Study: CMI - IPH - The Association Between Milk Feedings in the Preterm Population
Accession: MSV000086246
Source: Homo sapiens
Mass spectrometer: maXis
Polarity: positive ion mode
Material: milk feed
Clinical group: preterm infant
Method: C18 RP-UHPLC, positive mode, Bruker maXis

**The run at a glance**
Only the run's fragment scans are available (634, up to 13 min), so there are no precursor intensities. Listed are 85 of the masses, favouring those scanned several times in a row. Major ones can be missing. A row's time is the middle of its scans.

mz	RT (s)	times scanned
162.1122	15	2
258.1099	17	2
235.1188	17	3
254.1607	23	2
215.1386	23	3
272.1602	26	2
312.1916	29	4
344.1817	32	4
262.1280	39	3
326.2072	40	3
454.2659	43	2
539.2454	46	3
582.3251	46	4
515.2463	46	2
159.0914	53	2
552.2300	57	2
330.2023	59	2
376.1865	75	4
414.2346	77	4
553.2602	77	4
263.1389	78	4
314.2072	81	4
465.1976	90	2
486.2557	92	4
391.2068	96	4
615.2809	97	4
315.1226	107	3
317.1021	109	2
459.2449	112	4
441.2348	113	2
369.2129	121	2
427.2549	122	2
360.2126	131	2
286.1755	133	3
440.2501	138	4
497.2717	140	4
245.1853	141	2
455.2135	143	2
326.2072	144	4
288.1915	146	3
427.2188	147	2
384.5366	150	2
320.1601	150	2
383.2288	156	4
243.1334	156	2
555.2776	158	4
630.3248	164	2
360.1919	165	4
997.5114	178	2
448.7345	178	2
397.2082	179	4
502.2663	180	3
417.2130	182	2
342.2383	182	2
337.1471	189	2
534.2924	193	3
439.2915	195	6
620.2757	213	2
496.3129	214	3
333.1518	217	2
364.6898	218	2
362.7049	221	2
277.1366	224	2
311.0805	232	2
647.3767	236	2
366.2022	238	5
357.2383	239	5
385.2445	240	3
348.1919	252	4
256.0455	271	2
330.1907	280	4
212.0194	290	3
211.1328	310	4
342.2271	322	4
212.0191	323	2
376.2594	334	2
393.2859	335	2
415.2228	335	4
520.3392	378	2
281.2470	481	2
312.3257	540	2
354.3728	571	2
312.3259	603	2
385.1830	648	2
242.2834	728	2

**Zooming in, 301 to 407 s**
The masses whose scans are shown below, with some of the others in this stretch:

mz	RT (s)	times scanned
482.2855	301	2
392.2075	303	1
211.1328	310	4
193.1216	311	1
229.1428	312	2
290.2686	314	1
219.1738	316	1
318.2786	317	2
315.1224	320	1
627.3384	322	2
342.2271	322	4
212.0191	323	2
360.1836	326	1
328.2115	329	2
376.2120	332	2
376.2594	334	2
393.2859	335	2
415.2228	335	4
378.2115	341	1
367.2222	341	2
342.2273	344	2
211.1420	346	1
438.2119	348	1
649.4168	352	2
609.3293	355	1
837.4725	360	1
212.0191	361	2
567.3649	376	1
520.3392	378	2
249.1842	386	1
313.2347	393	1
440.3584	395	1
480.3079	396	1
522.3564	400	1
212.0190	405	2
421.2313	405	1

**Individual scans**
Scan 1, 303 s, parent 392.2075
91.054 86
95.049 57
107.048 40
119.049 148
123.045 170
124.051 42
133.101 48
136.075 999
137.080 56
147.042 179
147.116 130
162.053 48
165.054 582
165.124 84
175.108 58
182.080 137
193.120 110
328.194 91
Small ions: 95.049 C6H7O+, 91.054 C7H7+. Formula: undetermined. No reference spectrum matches.

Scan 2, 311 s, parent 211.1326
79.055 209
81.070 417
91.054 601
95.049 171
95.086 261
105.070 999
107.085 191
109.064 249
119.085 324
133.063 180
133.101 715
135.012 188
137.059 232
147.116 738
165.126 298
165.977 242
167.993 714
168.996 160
Ion formula probably C12H19O3+. Estimated probability 0.71.
Assigned peaks:
- 147.116 C11H15+ (CH2O2 + H2O lost)
- 137.059 C8H9O2+ (C4H10O lost)
- 133.101 C10H13+ (C2H6O3 lost)
- 119.085 C9H11+ (C3H8O3 lost)
- 109.064 C7H9O+ (C5H10O2 lost)
- 107.085 C8H11+ (C4H8O3 lost)
- 105.070 C8H9+ (C4H10O3 lost)
- 95.086 C7H11+ (C5H8O3 lost)
- 95.049 C6H7O+ (C6H12O2 lost)
- 91.054 C7H7+ (C5H12O3 lost)
- 81.070 C6H9+ (C6H10O3 lost)
Possible structures for C12H18O3 [M+H]+ (probability):
- Jasmonic acid, CCC=CCC1C(=O)CCC1CC(=O)O: 0.31
- not listed: 0.69

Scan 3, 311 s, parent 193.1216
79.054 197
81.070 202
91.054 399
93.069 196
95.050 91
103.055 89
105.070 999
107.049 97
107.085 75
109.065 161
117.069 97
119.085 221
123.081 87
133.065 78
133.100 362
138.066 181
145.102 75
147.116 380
Ion formula C12H17O2+; adduct and structure open. Estimated probability 1.00.
Assigned peaks:
- 147.116 C11H15+ (CH2O2 lost)
- 138.066 C8H10O2+•
- 133.100 C10H13+ (C2H4O2 lost)
- 133.065 C9H9O+ (C3H8O lost)
- 123.081 C8H11O+ (C4H6O lost)
- 119.085 C9H11+ (C3H6O2 lost)
- 117.069 C9H9+ (C3H8O2 lost)
- 109.065 C7H9O+ (C5H8O lost)
- 107.085 C8H11+ (C4H6O2 lost)
- 107.049 C7H7O+ (C5H10O lost)
- 105.070 C8H9+ (C4H8O2 lost)
- 103.055 C8H7+ (C4H10O2 lost)
- 95.050 C6H7O+ (C6H10O lost)
- 93.069 C7H9+ (C5H8O2 lost)
- 91.054 C7H7+ (C5H10O2 lost)
- 81.070 C6H9+ (C6H8O2 lost)
- 79.054 C6H7+ (C6H10O2 lost)

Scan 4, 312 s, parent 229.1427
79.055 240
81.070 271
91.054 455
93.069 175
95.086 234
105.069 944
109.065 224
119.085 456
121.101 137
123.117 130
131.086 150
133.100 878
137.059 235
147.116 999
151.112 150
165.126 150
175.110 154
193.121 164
Ion C12H21O4+, likely [M+H]+ of C12H20O4; structure open. Estimated probability 0.90.
Assigned peaks:
- 165.126 C11H17O+ (CH2O2 + H2O lost)
- 151.112 C10H15O+ (C2H6O3 lost)
- 147.116 C11H15+
- 133.100 C10H13+
- 131.086 C10H11+
- 123.117 C9H15+ (C3H6O4 lost)
- 121.101 C9H13+ (C3H8O4 lost)
- 119.085 C9H11+
- 109.065 C7H9O+ (C5H12O3 lost)
- 105.069 C8H9+
- 95.086 C7H11+ (C5H10O4 lost)
- 93.069 C7H9+ (C5H12O4 lost)
- 91.054 C7H7+
- 81.070 C6H9+ (C6H12O4 lost)
- 79.055 C6H7+ (C6H14O4 lost)

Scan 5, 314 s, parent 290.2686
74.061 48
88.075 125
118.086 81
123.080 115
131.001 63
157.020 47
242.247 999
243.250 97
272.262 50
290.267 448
Ion C16H36NO3+, likely [M+H]+ of C16H35NO3; structure open. Estimated probability 0.80. Class: Organonitrogen compounds.
Assigned peaks:
- 290.267 C16H36NO3+ precursor
- 242.247 C15H32NO+ (CH4O2 lost)
- 123.080 C8H11O+
- 118.086 C5H12NO2+ (C11H24O lost)
- 88.075 C4H10NO+
- 74.061 C3H8NO+
Possible structures for C16H35NO3 [M+H]+ (probability):
- N,N-bis(2-hydroxyethyl)dodecan-1-amine oxide, CCCCCCCCCCCC[N+]([O-])(CCO)CCO: 0.46
- not listed: 0.54

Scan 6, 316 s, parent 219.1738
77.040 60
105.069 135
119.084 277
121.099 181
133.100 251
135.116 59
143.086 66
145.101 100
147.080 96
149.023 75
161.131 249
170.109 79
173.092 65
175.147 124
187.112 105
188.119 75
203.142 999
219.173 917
Ion formula C15H23O+; adduct and structure open. Estimated probability 1.00.
Assigned peaks:
- 219.173 C15H23O+ precursor
- 203.142 C14H19O+ (CH4 lost)
- 147.080 C10H11O+ (C5H12 lost)
- 145.101 C11H13+ (C4H10O lost)
- 135.116 C10H15+ (C5H8O lost)
- 133.100 C10H13+ (C5H10O lost)
- 105.069 C8H9+ (C7H14O lost)

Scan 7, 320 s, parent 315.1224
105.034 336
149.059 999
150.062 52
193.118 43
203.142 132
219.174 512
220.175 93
Likely Diethylene glycol dibenzoate, O=C(OCCOCCOC(=O)c1ccccc1)c1ccccc1 (C18H18O5, [M+H]+). Estimated probability 0.72. Class: Benzene and substituted derivatives.
Assigned peaks:
- 149.059 C9H9O2+ (C9H10O3 lost)
- 105.034 C7H5O+ benzoyl
Possible structures for C18H18O5 [M+H]+ (probability):
- Diethylene glycol dibenzoate, O=C(OCCOCCOC(=O)c1ccccc1)c1ccccc1: 0.72
- not listed: 0.28

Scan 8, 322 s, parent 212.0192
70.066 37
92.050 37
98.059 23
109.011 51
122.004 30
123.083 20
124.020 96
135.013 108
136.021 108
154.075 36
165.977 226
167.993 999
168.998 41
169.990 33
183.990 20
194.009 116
Likely 2-(1,3-benzothiazol-2-ylsulfanyl)ethanol, OCCSc1nc2ccccc2s1 (C9H9NOS2, [M+H]+). Estimated probability 0.73. Class: Benzothiazoles.
Assigned peaks:
- 194.009 C9H8NS2+ (H2O lost)
- 167.993 C7H6NS2+ (C2H4O lost)
- 165.977 C7H4NS2+ (C2H6O lost)
- 136.021 C7H6NS+ (C2H4OS lost)
- 135.013 C7H5NS+•
- 109.011 C6H5S+ (C3H5NOS lost)
Possible structures for C9H9NOS2 [M+H]+ (probability):
- 2-(1,3-benzothiazol-2-ylsulfanyl)ethanol, OCCSc1nc2ccccc2s1: 0.73
- 1-(1,3-benzothiazol-2-ylsulfanyl)ethanol, CC(O)Sc1nc2ccccc2s1: 0.03
- 2-(2,1-benzothiazol-3-ylsulfanyl)ethanol, OCCSc1snc2ccccc12: 0.03
- not listed: 0.21

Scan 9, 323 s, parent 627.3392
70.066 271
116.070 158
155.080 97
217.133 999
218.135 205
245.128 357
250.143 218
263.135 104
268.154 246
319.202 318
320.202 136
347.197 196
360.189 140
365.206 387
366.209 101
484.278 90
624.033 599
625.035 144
Ion C33H47N4O8+, likely [M+H]+ of C33H46N4O8; structure open. Estimated probability 0.91.
Assigned peaks:
- 484.278 C27H38N3O5+ (C6H9NO3 lost)
- 365.206 C19H29N2O5+
- 360.189 C16H28N2O7+•
- 347.197 C22H25N3O+•
- 319.202 C18H27N2O3+
- 268.154 C14H22NO4+
- 263.135 C9H19N4O5+
- 250.143 C14H20NO3+
- 245.128 C14H17N2O2+
- 217.133 C13H17N2O+
- 116.070 C5H10NO2+
- 70.066 C4H8N+

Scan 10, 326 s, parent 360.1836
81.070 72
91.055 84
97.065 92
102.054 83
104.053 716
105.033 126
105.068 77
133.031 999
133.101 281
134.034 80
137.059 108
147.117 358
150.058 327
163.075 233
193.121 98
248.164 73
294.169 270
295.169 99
Ion C17H30NO5S+, likely [M+H]+ of C17H29NO5S; structure open. Estimated probability 0.98. Class: Carboxylic acids and derivatives.
Assigned peaks:
- 294.169 C16H24NO4+
- 248.164 C15H22NO2+
- 193.121 C12H17O2+ (C5H13NO3S lost)
- 163.075 C10H11O2+
- 150.058 C5H12NO2S+
- 147.117 C11H15+
- 137.059 C8H9O2+
- 133.101 C10H13+
- 133.031 C5H9O2S+
- 105.033 C7H5O+
- 104.053 C4H10NS+
- 102.054 C4H8NO2+
- 97.065 C6H9O+
- 91.055 C7H7+
- 81.070 C6H9+

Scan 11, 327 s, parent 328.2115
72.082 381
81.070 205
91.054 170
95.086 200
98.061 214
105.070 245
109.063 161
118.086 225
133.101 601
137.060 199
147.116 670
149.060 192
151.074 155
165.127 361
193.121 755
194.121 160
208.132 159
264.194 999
Ion formula C17H30NO5+; adduct and structure open. Estimated probability 0.99. Class: Carboxylic acids and derivatives.
Assigned peaks:
- 264.194 C16H26NO2+ (CH2O2 + H2O lost)
- 208.132 C12H18NO2+ (C5H12O3 lost)
- 193.121 C12H17O2+ (C5H13NO3 lost)
- 165.127 C11H17O+ (C6H13NO4 lost)
- 149.060 C9H9O2+
- 147.116 C11H15+ (C6H15NO5 lost)
- 137.060 C8H9O2+ (C9H21NO3 lost)
- 133.101 C10H13+ (C7H17NO5 lost)
- 118.086 C5H12NO2+
- 105.070 C8H9+
- 98.061 C5H8NO+
- 95.086 C7H11+
- 91.054 C7H7+
- 81.070 C6H9+

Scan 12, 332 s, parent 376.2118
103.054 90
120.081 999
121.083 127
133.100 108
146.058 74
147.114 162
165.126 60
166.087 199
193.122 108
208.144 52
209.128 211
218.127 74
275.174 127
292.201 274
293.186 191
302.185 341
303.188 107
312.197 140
Ion C21H30NO5+, likely [M+H]+ of C21H29NO5; structure open. Estimated probability 0.89. Class: Carboxylic acids and derivatives. This scan alone may not settle the call.
Assigned peaks:
- 292.201 C18H28O3+•
- 193.122 C12H17O2+ (C9H13NO3 lost)
- 166.087 C9H12NO2+
- 133.100 C10H13+
- 120.081 C8H10N+
- 103.054 C8H7+

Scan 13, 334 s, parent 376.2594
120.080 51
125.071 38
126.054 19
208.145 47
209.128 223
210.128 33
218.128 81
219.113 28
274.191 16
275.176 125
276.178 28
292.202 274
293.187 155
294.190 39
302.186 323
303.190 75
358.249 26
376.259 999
Likely CC(C)(C)C(=O)Nc1cc(NC(=O)C(C)(C)C)cc(NC(=O)C(C)(C)C)c1 (C21H33N3O3, [M+H]+). Estimated probability 0.70. Class: Benzene and substituted derivatives.
Assigned peaks:
- 376.259 C21H34N3O3+ precursor
- 358.249 C21H32N3O2+ (H2O lost)
- 302.186 C17H24N3O2+ (C4H10O lost)
- 293.187 C19H23N3+•
- 292.202 C16H26N3O2+ (C5H8O lost)
- 275.176 C16H23N2O2+ (C5H11NO lost)
- 274.191 C16H24N3O+ (C5H10O2 lost)
- 219.113 C12H15N2O2+ (C9H19NO lost)
- 218.128 C12H16N3O+ (C9H18O2 lost)
- 209.128 C11H17N2O2+ (C10H17NO lost)
- 208.145 C11H18N3O+ (C10H16O2 lost)
- 126.054 C6H8NO2+
- 125.071 C6H9N2O+
- 120.080 C8H10N+
Possible structures for C21H33N3O3 [M+H]+ (probability):
- CC(C)(C)C(=O)Nc1cc(NC(=O)C(C)(C)C)cc(NC(=O)C(C)(C)C)c1: 0.70
- not listed: 0.30

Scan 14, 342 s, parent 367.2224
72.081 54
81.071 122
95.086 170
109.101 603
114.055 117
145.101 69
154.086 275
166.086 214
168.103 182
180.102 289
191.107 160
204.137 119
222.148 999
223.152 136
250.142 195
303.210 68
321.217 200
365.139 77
Ion C19H31N2O5+, likely [M+H]+ of C19H30N2O5; structure open. Estimated probability 0.97. Class: Carboxylic acids and derivatives.
Assigned peaks:
- 321.217 C18H29N2O3+ (CH2O2 lost)
- 250.142 C14H20NO3+ (C5H11NO2 lost)
- 222.148 C13H20NO2+ (C6H11NO3 lost)
- 204.137 C13H18NO+ (C6H13NO4 lost)
- 191.107 C12H15O2+ (C7H16N2O3 lost)
- 180.102 C10H14NO2+ (C9H17NO3 lost)
- 166.086 C9H12NO2+
- 154.086 C8H12NO2+
- 145.101 C11H13+
- 114.055 C5H8NO2+
- 109.101 C8H13+
- 95.086 C7H11+
- 72.081 C4H10N+

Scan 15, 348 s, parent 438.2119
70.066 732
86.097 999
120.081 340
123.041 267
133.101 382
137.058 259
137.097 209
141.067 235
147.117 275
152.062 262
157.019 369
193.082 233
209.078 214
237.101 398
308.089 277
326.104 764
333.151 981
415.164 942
Small ions: 147.117 C11H15+, 133.101 C10H13+, 120.081 C8H10N+, 70.066 C4H8N+. Commonly read as 120.081 (phenylalanine immonium), 70.066 (proline immonium), though other structures fit. Formula: undetermined. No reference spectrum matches.

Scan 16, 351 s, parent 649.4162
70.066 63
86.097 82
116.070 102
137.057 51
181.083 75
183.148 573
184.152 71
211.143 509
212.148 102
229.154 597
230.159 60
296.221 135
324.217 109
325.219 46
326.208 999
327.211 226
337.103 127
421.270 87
Small ions: 116.070 C5H10NO2+, 70.066 C4H8N+. Formula: undetermined. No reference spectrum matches.

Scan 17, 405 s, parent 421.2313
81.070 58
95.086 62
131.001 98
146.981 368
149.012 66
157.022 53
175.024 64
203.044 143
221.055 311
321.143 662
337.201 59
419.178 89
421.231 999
Ion C18H39NaO7P+, likely [M+Na]+ of C18H39O7P; structure open. Estimated probability 0.97. Class: Organic phosphoric acids and derivatives.
Assigned peaks:
- 421.231 C18H39NaO7P+ precursor
- 321.143 C12H27NaO6P+ (C6H12O lost)
- 221.055 C6H15NaO5P+
- 203.044 C6H13NaO4P+
- 146.981 C2H5NaO4P+
- 95.086 C7H11+
- 81.070 C6H9+
Possible structures for C18H39O7P [M+Na]+ (probability):
- Tri(butoxyethyl)phosphate, CCCCOCCOP(=O)(OCCOCCCC)OCCOCCCC: 0.17
- not listed: 0.83

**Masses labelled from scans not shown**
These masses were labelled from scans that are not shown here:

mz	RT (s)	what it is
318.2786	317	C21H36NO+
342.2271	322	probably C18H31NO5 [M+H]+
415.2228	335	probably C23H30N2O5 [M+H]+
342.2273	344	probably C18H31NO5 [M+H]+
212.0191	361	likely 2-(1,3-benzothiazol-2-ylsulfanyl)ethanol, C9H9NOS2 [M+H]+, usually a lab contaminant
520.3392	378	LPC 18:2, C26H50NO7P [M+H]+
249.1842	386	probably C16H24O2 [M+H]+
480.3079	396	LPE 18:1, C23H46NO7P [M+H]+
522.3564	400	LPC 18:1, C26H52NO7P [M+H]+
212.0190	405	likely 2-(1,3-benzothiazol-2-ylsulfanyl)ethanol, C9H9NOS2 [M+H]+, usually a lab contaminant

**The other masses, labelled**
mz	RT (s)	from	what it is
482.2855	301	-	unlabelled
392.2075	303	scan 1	unlabelled
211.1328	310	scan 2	tentatively C12H19O3+
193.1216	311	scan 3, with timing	probably [M+H-2H2O]+ of the molecule that gives 229.1428 (C12H20O4)
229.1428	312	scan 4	probably C12H20O4 [M+H]+
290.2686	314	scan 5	probably C16H35NO3 [M+H]+
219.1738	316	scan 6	C15H23O+
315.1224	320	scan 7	likely Diethylene glycol dibenzoate, C18H18O5 [M+H]+, usually a lab contaminant
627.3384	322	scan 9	probably C33H46N4O8 [M+H]+
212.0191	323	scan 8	likely 2-(1,3-benzothiazol-2-ylsulfanyl)ethanol, C9H9NOS2 [M+H]+, usually a lab contaminant
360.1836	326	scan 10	probably C17H29NO5S [M+H]+
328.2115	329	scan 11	C17H30NO5+
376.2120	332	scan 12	probably C21H29NO5 [M+H]+
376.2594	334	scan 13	likely CC(C)(C)C(=O)Nc1cc(NC(=O)C(C)(C)C)cc(NC(=O)C(C)(C)C)c1, C21H33N3O3 [M+H]+, usually a lab contaminant
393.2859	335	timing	probably [M+NH4]+ of the molecule that gives 376.2594 (C21H33N3O3), usually a lab contaminant
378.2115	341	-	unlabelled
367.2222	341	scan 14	probably C19H30N2O5 [M+H]+
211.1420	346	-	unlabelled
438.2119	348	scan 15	unlabelled
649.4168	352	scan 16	unlabelled
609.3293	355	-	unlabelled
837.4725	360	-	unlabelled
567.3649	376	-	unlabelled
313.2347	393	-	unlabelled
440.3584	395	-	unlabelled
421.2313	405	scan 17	probably C18H39O7P [M+Na]+

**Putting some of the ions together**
- At 312 s, 2 masses probably come from one molecule, C12H20O4: 229.1428 [M+H]+ and 193.1216 [M+H-2H2O]+.
- At 334 s, 2 masses probably come from one molecule, likely CC(C)(C)C(=O)Nc1cc(NC(=O)C(C)(C)C)cc(NC(=O)C(C)(C)C)c1 (C21H33N3O3), usually a lab contaminant: 376.2594 [M+H]+ and 393.2859 [M+NH4]+.